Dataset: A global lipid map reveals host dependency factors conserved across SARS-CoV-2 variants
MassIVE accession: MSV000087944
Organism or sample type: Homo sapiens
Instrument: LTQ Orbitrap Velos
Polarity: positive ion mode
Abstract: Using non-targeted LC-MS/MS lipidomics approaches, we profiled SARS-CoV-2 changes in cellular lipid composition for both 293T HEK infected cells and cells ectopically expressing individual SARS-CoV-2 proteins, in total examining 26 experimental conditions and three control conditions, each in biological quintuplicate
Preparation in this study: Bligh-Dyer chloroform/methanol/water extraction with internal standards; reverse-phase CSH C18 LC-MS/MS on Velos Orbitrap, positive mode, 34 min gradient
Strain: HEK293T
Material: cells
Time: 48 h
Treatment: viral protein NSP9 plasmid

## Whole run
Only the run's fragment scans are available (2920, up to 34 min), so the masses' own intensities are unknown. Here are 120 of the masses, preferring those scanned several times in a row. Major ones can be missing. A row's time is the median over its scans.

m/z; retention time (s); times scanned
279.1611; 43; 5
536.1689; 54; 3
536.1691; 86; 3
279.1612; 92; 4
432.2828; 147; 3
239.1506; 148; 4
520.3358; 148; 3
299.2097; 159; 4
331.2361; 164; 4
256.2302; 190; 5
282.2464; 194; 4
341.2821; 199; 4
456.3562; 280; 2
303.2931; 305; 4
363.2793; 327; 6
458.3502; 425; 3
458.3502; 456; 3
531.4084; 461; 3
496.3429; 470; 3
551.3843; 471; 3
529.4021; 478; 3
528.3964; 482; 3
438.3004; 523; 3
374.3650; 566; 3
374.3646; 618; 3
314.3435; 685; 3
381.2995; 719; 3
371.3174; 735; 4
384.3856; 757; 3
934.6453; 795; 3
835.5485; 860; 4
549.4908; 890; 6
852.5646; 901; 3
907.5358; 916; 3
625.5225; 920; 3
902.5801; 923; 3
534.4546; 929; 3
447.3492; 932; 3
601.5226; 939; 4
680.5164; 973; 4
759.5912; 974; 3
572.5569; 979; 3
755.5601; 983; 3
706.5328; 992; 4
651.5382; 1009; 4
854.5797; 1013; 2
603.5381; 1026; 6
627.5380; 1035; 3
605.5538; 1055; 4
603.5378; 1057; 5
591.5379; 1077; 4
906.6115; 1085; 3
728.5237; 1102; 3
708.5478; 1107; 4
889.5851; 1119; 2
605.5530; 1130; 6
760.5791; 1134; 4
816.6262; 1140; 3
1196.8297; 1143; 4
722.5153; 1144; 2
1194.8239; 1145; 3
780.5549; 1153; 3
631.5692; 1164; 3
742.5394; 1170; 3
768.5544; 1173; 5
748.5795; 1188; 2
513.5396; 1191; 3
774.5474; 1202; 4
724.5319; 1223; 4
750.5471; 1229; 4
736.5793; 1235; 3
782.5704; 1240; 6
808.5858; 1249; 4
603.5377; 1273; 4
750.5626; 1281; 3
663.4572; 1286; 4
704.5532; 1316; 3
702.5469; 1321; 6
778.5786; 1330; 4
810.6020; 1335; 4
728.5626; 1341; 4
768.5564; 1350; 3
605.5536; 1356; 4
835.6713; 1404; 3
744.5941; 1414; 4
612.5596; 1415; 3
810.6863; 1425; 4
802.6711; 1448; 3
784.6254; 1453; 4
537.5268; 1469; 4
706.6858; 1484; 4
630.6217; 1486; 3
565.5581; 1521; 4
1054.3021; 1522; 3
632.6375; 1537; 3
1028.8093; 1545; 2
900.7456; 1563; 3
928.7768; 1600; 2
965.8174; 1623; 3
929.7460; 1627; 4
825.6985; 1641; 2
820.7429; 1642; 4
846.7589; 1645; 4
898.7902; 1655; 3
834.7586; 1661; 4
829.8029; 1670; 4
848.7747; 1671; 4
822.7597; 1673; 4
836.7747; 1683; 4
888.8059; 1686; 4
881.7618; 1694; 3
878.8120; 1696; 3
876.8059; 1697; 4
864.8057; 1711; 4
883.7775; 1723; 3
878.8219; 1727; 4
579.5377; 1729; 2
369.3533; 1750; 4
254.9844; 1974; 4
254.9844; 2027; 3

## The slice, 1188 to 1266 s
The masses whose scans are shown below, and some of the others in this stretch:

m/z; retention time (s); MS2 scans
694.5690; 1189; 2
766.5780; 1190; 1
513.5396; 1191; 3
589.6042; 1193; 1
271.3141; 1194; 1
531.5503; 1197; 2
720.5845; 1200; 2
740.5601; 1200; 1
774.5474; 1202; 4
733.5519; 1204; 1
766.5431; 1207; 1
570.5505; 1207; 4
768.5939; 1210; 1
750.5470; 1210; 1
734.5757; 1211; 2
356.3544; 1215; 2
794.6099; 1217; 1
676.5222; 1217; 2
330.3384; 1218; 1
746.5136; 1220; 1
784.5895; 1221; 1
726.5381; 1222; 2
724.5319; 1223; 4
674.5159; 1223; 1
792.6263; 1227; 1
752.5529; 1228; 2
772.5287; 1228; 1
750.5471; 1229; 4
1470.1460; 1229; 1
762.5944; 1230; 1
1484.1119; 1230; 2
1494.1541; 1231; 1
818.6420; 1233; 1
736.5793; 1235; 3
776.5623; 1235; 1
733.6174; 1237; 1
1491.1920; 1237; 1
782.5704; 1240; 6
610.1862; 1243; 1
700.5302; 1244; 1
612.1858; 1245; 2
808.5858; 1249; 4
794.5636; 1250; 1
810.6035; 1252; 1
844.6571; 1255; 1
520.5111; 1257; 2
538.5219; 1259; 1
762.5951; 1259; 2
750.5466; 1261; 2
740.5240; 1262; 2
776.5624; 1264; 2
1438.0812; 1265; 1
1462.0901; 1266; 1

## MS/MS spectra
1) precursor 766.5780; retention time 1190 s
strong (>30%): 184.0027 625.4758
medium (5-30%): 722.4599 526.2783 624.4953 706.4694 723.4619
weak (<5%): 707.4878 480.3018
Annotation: Ion formula probably C44H81NO7P+. A better scan would help confirm this.

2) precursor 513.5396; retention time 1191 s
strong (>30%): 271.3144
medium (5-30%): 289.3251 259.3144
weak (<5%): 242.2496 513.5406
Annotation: Likely inorganic or metal-containing ion. A better scan would help confirm this.

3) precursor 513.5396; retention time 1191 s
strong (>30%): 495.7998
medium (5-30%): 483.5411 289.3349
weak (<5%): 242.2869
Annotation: Likely inorganic or metal-containing ion.

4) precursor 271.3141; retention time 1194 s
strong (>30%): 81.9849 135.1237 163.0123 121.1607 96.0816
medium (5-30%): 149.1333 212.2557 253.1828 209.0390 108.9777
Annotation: Formula: undetermined. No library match.

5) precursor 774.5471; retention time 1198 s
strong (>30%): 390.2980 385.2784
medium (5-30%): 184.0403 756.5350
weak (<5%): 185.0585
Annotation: Ion formula probably C45H77NO7P+.

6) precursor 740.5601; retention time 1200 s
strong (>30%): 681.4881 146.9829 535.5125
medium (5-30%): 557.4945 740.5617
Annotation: A weak lead: PC O-32:1, C40H80NO7P, [M+Na]+.
Peaks: 740.5617 C40H80NNaO7P+ precursor | 681.4881 C37H71NaO7P+ | 535.5125 C35H67O3+ | 146.9829 C2H5NaO4P+

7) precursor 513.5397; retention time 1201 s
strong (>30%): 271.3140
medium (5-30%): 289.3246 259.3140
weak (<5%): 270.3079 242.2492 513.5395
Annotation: Likely inorganic or metal-containing ion. A better scan would help confirm this.

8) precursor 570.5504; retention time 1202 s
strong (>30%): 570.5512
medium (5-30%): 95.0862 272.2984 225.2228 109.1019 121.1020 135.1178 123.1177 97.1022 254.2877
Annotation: Fragments with one fitting formula: 135.1178 C10H15+, 123.1177 C9H15+, 121.1020 C9H13+, 109.1019 C8H13+, 97.1022 C7H13+, 95.0862 C7H11+. Formula: undetermined. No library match.

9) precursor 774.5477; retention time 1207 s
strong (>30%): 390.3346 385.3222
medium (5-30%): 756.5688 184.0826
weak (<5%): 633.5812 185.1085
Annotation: Ion formula probably C45H77NO7P+. A better scan would help confirm this.

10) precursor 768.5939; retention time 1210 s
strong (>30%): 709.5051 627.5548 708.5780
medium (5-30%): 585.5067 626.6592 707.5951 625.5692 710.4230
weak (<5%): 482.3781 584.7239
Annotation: Ion formula probably C44H83NO7P+.

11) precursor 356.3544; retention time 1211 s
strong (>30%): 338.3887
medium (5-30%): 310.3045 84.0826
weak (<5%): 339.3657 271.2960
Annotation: Ion formula probably C22H46NO2+. Some main peaks are unassigned, so the spectrum may be mixed.

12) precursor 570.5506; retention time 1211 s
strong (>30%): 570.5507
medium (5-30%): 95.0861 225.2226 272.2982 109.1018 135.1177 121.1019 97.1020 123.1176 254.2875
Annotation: Fragments with one fitting formula: 135.1177 C10H15+, 123.1176 C9H15+, 121.1019 C9H13+, 109.1018 C8H13+, 97.1020 C7H13+, 95.0861 C7H11+. Formula: undetermined. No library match.

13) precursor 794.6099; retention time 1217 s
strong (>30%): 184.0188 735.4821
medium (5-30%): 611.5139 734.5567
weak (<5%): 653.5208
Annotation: Ion formula probably C46H85NO7P+. Some main peaks are unassigned, so the spectrum may be mixed.

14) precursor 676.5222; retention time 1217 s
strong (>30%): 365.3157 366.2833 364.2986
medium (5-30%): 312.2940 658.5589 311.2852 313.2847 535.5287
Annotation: Ion formula probably C37H73NO7P+. The selected precursor is its M+2 isotope peak.

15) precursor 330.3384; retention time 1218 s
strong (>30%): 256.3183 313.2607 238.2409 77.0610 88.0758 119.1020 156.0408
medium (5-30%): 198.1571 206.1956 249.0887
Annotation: Ion formula probably C20H44NO2+. Some main peaks are unassigned, so the spectrum may be mixed.

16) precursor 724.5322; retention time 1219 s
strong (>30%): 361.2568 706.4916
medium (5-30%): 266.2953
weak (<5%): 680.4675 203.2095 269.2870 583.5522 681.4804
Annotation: The ion is C41H75NO7P+. A better scan would help confirm this.

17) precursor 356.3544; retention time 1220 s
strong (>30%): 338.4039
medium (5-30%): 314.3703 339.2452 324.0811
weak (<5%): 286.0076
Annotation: Ion formula probably C22H46NO2+. Some main peaks are unassigned, so the spectrum may be mixed.

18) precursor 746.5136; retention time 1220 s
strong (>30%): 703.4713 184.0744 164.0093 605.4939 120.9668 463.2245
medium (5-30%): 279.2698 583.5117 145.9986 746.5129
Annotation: Ion formula probably C41H74NNaO7P+. Likely class: Glycerophospholipids. A better scan would help confirm this.
Peaks: 746.5129 C41H74NNaO7P+ precursor | 703.4713 C39H69NaO7P+ | 605.4939 C39H66NaO3+ | 583.5117 C39H67O3+ | 463.2245 C23H37NaO6P+ | 279.2698 C19H35O+ | 164.0093 C2H8NNaO4P+ | 145.9986 C2H6NNaO3P+

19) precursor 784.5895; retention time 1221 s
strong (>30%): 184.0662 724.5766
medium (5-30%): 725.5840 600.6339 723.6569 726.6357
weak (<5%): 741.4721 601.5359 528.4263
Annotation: Ion formula probably C44H83NO8P+.

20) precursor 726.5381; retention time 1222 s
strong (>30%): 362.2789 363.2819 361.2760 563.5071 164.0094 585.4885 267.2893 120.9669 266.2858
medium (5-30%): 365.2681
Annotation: Ion formula probably C41H75NO7P+. The selected precursor is its M+2 isotope peak.

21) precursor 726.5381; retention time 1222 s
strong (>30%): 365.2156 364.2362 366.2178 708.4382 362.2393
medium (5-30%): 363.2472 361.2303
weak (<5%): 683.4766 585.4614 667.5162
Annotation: Ion formula probably C41H75NO7P+. The selected precursor is its M+2 isotope peak.

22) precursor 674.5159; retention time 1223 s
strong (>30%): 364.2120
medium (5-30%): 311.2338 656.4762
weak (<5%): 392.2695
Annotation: Ion formula probably C37H73NO7P+. A better scan would help confirm this.

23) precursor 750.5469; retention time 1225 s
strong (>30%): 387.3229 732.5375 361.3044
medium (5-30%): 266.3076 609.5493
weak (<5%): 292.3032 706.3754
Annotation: The ion is C43H77NO7P+. A better scan would help confirm this.

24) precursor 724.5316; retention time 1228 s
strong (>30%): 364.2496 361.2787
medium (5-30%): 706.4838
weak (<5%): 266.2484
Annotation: Ion formula probably C41H75NO7P+. A better scan would help confirm this.
Peaks: 364.2496 C21H34NO4+ | 361.2787 C26H35N+•

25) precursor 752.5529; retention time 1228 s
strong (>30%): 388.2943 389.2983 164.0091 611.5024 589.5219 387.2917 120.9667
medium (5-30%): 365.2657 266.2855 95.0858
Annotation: Fragments with one fitting formula: 95.0858 C7H11+. Formula: undetermined. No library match.

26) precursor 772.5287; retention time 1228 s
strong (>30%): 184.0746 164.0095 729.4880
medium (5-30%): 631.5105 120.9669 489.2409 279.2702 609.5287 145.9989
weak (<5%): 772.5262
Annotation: Ion formula probably C43H76NNaO7P+. Likely class: Glycerophospholipids.
Peaks: 772.5262 C43H76NNaO7P+ precursor | 729.4880 C41H71NaO7P+ | 609.5287 C41H69O3+ | 489.2409 C25H39NaO6P+ | 279.2702 C19H35O+ | 164.0095 C2H8NNaO4P+ | 145.9989 C2H6NNaO3P+

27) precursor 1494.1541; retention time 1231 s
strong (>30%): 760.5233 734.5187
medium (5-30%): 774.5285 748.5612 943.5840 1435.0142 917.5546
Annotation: Ion formula probably C80H164N2NaO16P2+. Another ion of the same compound would help confirm this. Some main peaks are unassigned, so the spectrum may be mixed.

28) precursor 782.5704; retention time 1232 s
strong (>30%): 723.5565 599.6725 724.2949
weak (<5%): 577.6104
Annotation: A weak lead: PC 34:1, C42H82NO8P, [M+Na]+.

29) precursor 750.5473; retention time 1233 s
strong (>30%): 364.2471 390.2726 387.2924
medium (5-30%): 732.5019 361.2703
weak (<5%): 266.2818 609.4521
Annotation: Ion formula probably C43H77NO7P+.

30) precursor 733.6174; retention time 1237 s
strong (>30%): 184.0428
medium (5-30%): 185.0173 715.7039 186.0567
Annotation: Ion formula probably C41H84N2O6P+. The selected precursor is its M+2 isotope peak.

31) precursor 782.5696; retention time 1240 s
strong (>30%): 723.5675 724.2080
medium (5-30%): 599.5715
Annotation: Ion formula probably C42H82NNaO8P+.

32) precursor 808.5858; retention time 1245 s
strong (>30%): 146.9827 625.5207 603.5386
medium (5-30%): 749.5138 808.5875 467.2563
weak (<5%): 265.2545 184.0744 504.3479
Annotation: Likely formula C44H84NO8P ([M+Na]+, ion C44H84NNaO8P+). Likely class: Glycerophospholipids.
Peaks: 808.5875 C44H84NNaO8P+ precursor | 749.5138 C41H75NaO8P+ | 603.5386 C39H71O4+ | 467.2563 C23H41NaO6P+ | 265.2545 C18H33O+ | 146.9827 C2H5NaO4P+

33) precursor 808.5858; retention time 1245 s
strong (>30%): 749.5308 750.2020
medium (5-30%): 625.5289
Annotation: Ion formula probably C44H84NNaO8P+. A better scan would help confirm this.

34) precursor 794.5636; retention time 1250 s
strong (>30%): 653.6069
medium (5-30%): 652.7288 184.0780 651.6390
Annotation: Ion formula probably C45H79NO8P+. The selected precursor is its M+2 isotope peak.

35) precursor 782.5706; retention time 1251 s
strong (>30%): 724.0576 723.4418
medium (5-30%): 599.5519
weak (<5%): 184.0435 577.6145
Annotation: The ion is C42H82NNaO8P+. A better scan would help confirm this. Some main peaks are unassigned, so the spectrum may be mixed.

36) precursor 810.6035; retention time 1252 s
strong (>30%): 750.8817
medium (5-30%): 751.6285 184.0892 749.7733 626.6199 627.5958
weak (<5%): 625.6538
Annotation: Ion formula probably C46H85NO8P+. Some main peaks are unassigned, so the spectrum may be mixed.

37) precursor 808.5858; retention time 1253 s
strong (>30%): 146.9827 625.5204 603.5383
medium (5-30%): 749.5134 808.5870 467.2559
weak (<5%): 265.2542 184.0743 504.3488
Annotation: The ion is C44H84NNaO8P+. Likely class: Glycerophospholipids.
Peaks: 808.5870 C44H84NNaO8P+ precursor | 749.5134 C41H75NaO8P+ | 603.5383 C39H71O4+ | 467.2559 C23H41NaO6P+ | 265.2542 C18H33O+ | 146.9827 C2H5NaO4P+

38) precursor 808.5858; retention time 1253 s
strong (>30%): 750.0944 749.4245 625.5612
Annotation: The ion is C44H84NNaO8P+. A better scan would help confirm this. Some main peaks are unassigned, so the spectrum may be mixed.

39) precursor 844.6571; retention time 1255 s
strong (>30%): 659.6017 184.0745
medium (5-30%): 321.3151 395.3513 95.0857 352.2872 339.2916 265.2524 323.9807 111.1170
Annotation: Fragments with one fitting formula: 111.1170 C8H15+, 95.0857 C7H11+. Formula: undetermined. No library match.

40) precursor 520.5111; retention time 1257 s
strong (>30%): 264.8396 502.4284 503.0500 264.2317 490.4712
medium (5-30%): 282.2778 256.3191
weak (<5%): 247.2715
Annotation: Ion formula probably C34H66NO2+. Some main peaks are unassigned, so the spectrum may be mixed.

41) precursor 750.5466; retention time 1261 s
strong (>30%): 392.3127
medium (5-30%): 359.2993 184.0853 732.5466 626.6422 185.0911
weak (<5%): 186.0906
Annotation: Ion formula probably C43H77NO7P+. A better scan would help confirm this.

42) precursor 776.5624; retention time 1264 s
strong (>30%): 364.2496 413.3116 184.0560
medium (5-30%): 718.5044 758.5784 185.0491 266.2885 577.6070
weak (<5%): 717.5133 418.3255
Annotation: Ion formula probably C45H79NO7P+. Likely class: Glycerophospholipids.
Peaks: 413.3116 C30H39N+• | 364.2496 C21H34NO4+

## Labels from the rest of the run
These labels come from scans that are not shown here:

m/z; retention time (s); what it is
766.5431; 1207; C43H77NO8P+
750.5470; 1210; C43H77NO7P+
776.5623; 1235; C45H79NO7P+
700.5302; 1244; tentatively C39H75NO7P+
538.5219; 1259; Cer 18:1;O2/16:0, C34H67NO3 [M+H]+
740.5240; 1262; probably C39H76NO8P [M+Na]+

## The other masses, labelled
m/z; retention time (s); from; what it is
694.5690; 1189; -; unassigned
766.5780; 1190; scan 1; tentatively C44H81NO7P+
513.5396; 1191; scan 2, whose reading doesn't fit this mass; unassigned
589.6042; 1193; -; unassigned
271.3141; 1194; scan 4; unassigned
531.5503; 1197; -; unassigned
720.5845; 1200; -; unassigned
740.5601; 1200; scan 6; tentatively PC O-32:1, C40H80NO7P [M+Na]+
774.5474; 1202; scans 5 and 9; tentatively C45H77NO7P+
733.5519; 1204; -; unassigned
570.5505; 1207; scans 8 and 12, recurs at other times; unassigned (perhaps background, or a peak's tail)
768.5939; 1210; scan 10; tentatively C44H83NO7P+
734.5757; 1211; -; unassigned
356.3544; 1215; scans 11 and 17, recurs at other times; tentatively C22H46NO2+ (the spectrum may be mixed) (perhaps background, or a peak's tail)
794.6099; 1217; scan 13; tentatively C46H85NO7P+ (the spectrum may be mixed)
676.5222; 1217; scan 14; perhaps an isotope peak of C37H73NO7P+
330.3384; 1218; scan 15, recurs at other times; tentatively C20H44NO2+ (the spectrum may be mixed) (perhaps background, or a peak's tail)
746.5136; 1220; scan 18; tentatively C41H74NNaO7P+
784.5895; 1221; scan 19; tentatively C44H83NO8P+
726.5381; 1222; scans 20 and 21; perhaps an isotope peak of C41H75NO7P+
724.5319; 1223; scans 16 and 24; probably C41H75NO7P+
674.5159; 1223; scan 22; tentatively C37H73NO7P+
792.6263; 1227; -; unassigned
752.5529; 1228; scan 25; unassigned
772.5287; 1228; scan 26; tentatively C43H76NNaO7P+
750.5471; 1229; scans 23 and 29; probably C43H77NO7P+
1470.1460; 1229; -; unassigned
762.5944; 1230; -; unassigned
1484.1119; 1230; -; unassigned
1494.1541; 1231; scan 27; tentatively C80H164N2NaO16P2+ (the spectrum may be mixed)
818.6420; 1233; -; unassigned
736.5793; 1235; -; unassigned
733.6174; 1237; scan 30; perhaps an isotope peak of C41H84N2O6P+
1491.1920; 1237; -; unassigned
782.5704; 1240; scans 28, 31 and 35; tentatively PC 34:1, C42H82NO8P [M+Na]+
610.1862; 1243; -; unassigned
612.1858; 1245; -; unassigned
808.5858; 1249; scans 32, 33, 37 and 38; probably C44H84NO8P [M+Na]+
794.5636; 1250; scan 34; perhaps an isotope peak of C45H79NO8P+
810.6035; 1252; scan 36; tentatively C46H85NO8P+ (the spectrum may be mixed)
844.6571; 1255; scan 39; unassigned
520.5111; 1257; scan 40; tentatively C34H66NO2+ (the spectrum may be mixed)
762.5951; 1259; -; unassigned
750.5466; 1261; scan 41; tentatively C43H77NO7P+
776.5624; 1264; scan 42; tentatively C45H79NO7P+
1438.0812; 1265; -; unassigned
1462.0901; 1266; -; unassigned